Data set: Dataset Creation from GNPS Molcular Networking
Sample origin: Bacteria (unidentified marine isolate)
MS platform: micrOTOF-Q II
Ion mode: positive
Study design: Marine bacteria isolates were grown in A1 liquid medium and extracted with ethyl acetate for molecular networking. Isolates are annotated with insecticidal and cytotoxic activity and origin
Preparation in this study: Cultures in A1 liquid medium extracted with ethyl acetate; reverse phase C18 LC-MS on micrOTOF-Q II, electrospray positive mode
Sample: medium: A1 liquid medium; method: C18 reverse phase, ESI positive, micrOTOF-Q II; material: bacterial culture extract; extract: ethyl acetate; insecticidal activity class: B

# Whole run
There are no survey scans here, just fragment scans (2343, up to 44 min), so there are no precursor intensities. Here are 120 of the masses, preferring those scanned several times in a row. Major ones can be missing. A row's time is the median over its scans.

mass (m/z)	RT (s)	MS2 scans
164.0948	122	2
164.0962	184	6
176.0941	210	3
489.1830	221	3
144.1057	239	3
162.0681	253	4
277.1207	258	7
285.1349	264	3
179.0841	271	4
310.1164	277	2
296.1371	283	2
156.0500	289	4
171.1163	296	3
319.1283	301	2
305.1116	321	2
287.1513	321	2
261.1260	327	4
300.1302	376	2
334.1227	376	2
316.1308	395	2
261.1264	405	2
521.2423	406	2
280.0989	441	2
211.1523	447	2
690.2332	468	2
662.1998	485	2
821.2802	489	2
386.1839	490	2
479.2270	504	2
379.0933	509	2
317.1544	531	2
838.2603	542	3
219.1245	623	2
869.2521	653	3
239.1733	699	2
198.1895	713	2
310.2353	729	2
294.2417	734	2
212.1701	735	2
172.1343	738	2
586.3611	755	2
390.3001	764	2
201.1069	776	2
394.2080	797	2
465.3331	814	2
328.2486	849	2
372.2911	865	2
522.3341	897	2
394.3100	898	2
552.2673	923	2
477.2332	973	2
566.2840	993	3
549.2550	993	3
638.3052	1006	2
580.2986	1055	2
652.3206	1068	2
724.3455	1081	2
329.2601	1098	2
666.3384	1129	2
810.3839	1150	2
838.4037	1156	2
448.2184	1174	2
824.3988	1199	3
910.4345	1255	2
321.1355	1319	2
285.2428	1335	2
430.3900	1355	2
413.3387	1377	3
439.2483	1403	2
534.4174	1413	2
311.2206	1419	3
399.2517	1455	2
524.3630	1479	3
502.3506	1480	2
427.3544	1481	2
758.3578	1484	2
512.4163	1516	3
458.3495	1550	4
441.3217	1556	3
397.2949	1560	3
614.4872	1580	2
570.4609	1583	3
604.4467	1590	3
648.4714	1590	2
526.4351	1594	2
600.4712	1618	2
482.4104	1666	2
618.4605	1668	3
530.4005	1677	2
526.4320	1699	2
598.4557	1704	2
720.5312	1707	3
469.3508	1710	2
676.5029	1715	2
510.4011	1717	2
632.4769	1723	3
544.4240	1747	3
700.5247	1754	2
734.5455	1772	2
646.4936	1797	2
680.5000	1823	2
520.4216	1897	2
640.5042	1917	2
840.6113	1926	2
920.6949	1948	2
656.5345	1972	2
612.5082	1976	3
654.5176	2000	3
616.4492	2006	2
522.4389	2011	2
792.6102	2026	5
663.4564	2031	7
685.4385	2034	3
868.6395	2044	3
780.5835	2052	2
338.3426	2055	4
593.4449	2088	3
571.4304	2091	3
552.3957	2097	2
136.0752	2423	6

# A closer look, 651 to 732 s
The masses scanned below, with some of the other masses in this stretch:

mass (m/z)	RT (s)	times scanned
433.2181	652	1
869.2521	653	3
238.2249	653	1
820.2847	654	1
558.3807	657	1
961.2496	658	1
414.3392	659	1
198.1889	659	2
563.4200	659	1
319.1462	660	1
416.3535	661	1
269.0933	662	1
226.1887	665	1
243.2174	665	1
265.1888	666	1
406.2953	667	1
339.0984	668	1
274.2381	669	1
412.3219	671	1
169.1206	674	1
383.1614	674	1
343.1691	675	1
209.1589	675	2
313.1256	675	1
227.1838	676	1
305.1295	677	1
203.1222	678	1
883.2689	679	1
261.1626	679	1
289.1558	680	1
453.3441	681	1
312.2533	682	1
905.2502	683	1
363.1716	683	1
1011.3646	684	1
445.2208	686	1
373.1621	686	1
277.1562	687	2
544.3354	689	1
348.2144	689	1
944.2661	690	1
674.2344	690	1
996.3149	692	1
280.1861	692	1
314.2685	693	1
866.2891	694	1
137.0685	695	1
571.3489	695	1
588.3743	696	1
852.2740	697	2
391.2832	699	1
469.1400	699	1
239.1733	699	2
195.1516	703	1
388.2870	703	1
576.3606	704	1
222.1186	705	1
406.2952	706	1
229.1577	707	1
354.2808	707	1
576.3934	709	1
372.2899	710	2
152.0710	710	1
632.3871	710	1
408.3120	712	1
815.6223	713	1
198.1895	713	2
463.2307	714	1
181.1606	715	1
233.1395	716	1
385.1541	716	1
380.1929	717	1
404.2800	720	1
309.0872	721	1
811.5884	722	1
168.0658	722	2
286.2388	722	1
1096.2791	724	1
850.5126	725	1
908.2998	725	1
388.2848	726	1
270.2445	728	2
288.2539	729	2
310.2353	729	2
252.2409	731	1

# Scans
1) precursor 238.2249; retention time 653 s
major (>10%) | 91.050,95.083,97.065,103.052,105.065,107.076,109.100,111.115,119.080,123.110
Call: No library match. No confident formula. Small ions: 111.115 C8H15+.

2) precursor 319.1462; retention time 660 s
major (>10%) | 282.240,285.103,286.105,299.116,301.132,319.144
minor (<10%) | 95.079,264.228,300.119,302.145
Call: Peaks explained: 301.132 C20H17N2O+, 285.103 C19H13N2O+. Ion formula probably C20H19N2O2+.

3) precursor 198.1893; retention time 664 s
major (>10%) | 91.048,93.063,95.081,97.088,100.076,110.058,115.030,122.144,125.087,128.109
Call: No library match. No confident formula.

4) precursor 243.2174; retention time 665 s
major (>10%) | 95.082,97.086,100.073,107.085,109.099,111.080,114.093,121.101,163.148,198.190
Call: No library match. No confident formula.

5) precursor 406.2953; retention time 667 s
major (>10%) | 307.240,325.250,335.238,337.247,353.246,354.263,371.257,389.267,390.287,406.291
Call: Fragments: 371.257 C24H35O3+, 353.246 C24H33O2+, 325.250 C23H33O+. The ion is C24H40NO4+. Likely class: Steroids and steroid derivatives.

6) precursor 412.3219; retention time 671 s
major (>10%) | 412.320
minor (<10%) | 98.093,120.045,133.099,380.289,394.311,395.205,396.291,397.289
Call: The ion is C27H42NO2+. This scan alone may not settle the call.

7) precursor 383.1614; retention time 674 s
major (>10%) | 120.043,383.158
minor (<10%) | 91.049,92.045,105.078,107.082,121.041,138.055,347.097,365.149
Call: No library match. Formula candidates: C16H28N2NaO5S+ 0.15.

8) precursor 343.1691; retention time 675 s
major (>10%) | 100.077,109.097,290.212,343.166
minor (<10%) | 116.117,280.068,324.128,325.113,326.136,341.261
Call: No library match. No confident formula. Small ions: 116.117 C5H14N3+.

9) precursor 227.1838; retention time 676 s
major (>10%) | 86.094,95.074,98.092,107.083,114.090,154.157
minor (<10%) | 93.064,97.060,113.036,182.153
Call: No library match. No confident formula. Small ions: 154.157 C10H20N+, 86.094 C5H12N+.

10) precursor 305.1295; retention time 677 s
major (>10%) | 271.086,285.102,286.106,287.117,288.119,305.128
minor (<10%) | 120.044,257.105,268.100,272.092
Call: Ion formula probably C19H17N2O2+.

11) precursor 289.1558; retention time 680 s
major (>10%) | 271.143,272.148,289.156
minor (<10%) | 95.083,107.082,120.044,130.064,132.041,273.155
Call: Ion formula probably C16H21N2O3+.

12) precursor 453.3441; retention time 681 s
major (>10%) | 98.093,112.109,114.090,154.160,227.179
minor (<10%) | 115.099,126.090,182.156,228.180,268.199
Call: The ion is C24H45N4O4+. Likely class: Carboxylic acids and derivatives.

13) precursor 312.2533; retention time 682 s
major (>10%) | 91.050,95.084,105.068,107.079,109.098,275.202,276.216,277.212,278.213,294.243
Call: Fragments: 294.243 C18H32NO2+, 277.212 C18H29O2+, 105.068 C8H9+, 95.084 C7H11+. Ion formula probably C18H34NO3+.

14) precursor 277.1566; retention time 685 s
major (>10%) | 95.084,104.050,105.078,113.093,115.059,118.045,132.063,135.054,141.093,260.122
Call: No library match. No confident formula. Small ions: 132.063 C5H10NO3+.

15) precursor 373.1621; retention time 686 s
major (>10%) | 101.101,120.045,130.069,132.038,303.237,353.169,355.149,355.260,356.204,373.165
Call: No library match. No confident formula. Precursor loses H2O to 355.149.

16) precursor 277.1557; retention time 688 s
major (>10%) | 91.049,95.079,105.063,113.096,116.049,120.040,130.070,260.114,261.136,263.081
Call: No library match. No confident formula.

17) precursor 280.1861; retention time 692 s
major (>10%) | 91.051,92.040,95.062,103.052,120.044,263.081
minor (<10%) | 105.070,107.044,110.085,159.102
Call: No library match. No confident formula. Small ions: 105.070 C8H9+.

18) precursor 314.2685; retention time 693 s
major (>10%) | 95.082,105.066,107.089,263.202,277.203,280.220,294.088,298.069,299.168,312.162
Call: Ion formula probably C18H36NO3+. Some main peaks are unassigned, so the spectrum may be mixed.

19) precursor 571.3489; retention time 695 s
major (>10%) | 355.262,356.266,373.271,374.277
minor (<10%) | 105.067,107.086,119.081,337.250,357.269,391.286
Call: Fragment formulas: 391.286 C24H39O4+, 373.271 C24H37O3+. The ion is C30H51O10+. Some main peaks are unassigned, so the spectrum may be mixed.

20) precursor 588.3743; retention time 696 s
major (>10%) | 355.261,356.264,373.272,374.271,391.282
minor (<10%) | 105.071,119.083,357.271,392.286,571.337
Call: The ion is C30H54NO10+. This ion alone may not settle the call. Some main peaks are unassigned, so the spectrum may be mixed.

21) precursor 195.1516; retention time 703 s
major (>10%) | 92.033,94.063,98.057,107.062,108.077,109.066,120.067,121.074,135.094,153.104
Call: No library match. No confident formula. Precursor loses C3H6 to 153.104. Small ions: 109.066 C7H9O+.

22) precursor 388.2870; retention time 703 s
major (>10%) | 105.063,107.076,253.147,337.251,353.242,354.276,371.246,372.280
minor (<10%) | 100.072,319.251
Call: Ion formula probably C24H38NO3+. This ion alone may not settle the call.

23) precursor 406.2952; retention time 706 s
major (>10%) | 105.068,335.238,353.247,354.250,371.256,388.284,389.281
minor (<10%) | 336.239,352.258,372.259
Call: Peaks explained: 388.284 C24H38NO3+, 371.256 C24H35O3+, 353.247 C24H33O2+, 335.238 C24H31O+, 105.068 C8H9+. The ion is C24H40NO4+. Likely class: Steroids and steroid derivatives.

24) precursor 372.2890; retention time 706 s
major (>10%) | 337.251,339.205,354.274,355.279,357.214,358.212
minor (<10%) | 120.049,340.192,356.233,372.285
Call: The ion is C24H38NO2+. This scan alone may not settle the call. Some main peaks are unassigned, so the spectrum may be mixed.

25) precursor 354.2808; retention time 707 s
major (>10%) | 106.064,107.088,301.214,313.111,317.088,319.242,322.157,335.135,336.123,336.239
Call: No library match. No confident formula. Precursor loses H2O + NH3 to 319.242.

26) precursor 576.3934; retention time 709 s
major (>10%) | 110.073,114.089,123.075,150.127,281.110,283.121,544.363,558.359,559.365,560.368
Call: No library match. No confident formula. Precursor loses NH3 to 559.365, CH4O to 544.363.

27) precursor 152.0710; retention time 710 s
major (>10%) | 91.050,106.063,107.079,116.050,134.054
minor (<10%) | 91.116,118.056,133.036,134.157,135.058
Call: Assigned ions: 116.050 C8H6N+, 106.063 C7H8N+. C8H10NO2+; most likely C8H9NO2 as [M+H]+. No structure assigned. Some main peaks are unassigned, so the spectrum may be mixed.

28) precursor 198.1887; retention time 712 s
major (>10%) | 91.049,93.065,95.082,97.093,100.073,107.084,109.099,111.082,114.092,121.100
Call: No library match. No confident formula.

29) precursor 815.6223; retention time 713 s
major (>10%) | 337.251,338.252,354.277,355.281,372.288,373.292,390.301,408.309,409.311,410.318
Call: Fragment formulas: 408.309 C24H42NO4+, 355.281 C21H39O4+, 354.277 C24H36NO+. The ion is C48H83N2O8+.

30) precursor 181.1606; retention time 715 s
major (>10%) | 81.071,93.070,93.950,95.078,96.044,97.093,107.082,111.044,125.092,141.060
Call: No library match. No confident formula. Small ions: 93.070 C7H9+, 81.071 C6H9+.

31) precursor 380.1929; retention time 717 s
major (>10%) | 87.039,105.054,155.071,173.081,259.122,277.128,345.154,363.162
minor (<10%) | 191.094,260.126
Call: Assigned product ions: 277.128 C12H21O7+, 173.081 C8H13O4+, 155.071 C8H11O3+, 105.054 C4H9O3+. The ion is C16H30NO9+. Likely class: Carboxylic acids and derivatives.

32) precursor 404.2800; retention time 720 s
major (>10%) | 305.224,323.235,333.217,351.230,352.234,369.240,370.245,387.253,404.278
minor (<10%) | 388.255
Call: Assigned ions: 369.240 C24H33O3+, 351.230 C24H31O2+. The ion is C24H38NO4+. Likely class: Steroids and steroid derivatives.

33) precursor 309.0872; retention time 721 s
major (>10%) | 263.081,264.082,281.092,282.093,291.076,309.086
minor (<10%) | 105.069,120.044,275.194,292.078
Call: [M+H]+ of C17H12N2O4, probably Flazin, O=C(O)c1cc2c([nH]c3ccccc32)c(-c2ccc(CO)o2)n1.
Candidates for C17H12N2O4 [M+H]+, with the chance of each: Flazin, O=C(O)c1cc2c([nH]c3ccccc32)c(-c2ccc(CO)o2)n1 (73%); none of these (27%)

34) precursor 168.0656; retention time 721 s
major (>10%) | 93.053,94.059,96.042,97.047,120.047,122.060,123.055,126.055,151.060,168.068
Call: Assigned product ions: 126.055 C6H8NO2+, 122.060 C7H8NO+. Ion formula probably C8H10NO3+. Some main peaks are unassigned, so the spectrum may be mixed.

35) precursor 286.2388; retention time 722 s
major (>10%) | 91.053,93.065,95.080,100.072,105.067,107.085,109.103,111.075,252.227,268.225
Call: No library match. No confident formula. Precursor loses H2O to 268.225.

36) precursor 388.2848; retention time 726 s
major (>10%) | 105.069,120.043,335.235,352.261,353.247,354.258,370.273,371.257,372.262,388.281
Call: The ion is C24H38NO3+. Likely class: Steroids and steroid derivatives.

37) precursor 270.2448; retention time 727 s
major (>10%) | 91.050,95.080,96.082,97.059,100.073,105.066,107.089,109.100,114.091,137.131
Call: Assigned ions: 137.131 C10H17+, 109.100 C8H13+. Ion formula probably C16H32NO2+. Some main peaks are unassigned, so the spectrum may be mixed.

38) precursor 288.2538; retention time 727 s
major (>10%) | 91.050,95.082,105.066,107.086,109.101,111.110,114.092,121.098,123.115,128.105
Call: Assigned product ions: 123.115 C9H15+, 114.092 C6H12NO+, 109.101 C8H13+, 107.086 C8H11+. C16H34NO3+; most likely C16H33NO3 as [M+H]+. No structure assigned. Some main peaks are unassigned, so the spectrum may be mixed.

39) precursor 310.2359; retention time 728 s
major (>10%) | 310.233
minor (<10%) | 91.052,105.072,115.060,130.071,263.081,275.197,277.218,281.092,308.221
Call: Elutes with scan 38, and the two masses fit one molecule, C16H33NO3, as [M+H]+ there and [M+Na]+ here. So this ion is probably C16H33NNaO3+.

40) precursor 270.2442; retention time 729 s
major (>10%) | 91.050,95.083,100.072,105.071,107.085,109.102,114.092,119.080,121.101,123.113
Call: Comes out with scan 38, and together they fit one molecule, C16H33NO3, as [M+H]+ there and [M+H-H2O]+ here. The ion is then C16H32NO2+.

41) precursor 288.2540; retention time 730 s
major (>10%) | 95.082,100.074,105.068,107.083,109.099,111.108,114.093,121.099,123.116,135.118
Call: Assigned product ions: 123.116 C9H15+, 105.068 C8H9+, 100.074 C5H10NO+. C16H34NO3+; most likely C16H33NO3 as [M+H]+. No structure assigned. Some main peaks are unassigned, so the spectrum may be mixed.

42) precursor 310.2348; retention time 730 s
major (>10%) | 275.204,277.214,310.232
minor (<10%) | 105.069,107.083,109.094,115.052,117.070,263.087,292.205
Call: Elutes with scan 38, and together they fit one molecule, C16H33NO3, as [M+H]+ there and [M+Na]+ here. So this ion is probably C16H33NNaO3+.

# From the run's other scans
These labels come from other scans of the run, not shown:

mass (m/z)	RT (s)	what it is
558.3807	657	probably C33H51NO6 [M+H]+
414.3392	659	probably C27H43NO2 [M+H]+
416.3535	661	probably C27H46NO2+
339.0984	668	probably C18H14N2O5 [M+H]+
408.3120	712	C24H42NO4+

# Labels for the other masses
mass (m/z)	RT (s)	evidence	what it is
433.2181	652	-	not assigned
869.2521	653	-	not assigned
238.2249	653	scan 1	not assigned
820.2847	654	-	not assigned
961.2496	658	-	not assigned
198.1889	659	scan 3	not assigned
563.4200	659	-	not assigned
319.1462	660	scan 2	tentatively C20H19N2O2+
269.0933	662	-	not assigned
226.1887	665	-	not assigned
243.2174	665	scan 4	not assigned
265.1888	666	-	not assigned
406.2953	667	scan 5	C24H40NO4+
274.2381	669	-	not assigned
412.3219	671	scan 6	probably C27H42NO2+
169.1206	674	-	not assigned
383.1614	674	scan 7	not assigned
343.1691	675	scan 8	not assigned
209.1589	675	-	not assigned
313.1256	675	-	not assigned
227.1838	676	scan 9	not assigned
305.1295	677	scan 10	tentatively C19H17N2O2+
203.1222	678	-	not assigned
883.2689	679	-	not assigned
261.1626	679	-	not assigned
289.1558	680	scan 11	tentatively C16H21N2O3+
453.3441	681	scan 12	C24H45N4O4+
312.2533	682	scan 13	tentatively C18H34NO3+
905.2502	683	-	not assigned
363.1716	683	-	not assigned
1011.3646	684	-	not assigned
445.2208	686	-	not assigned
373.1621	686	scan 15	not assigned
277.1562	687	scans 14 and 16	not assigned
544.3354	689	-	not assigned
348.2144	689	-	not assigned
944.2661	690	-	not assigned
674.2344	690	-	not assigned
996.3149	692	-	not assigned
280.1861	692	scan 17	not assigned
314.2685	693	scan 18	tentatively C18H36NO3+ (the spectrum may be mixed)
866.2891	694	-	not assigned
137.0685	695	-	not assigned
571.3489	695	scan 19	probably C30H51O10+ (the spectrum may be mixed)
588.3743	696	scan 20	probably C30H54NO10+ (the spectrum may be mixed)
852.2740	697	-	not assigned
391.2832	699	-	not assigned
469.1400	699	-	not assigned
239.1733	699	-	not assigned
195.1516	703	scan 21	not assigned
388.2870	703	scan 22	tentatively C24H38NO3+
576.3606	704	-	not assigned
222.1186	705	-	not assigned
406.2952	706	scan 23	C24H40NO4+
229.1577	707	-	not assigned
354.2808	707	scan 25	not assigned
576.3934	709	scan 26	not assigned
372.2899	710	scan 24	probably C24H38NO2+ (the spectrum may be mixed)
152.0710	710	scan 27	probably C8H9NO2 [M+H]+ (the spectrum may be mixed)
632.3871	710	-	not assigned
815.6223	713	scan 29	C48H83N2O8+
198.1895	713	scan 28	not assigned
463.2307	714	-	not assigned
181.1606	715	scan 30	not assigned
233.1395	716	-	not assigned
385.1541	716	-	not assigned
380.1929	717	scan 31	C16H30NO9+
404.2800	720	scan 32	C24H38NO4+
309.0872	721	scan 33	likely Flazin, C17H12N2O4 [M+H]+
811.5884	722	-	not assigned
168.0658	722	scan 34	tentatively C8H10NO3+ (the spectrum may be mixed)
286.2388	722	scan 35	not assigned
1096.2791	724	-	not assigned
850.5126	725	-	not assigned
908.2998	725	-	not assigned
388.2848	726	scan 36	C24H38NO3+
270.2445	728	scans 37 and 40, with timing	probably [M+H-H2O]+ of the molecule that gives 288.2539 (C16H33NO3)
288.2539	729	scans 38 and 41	probably C16H33NO3 [M+H]+ (the spectrum may be mixed)
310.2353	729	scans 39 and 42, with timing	probably [M+Na]+ of the molecule that gives 288.2539 (C16H33NO3)
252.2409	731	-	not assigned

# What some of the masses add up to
- At 729 s, 3 masses probably come from one molecule, C16H33NO3: 288.2539 [M+H]+, 310.2353 [M+Na]+ and 270.2445 [M+H-H2O]+.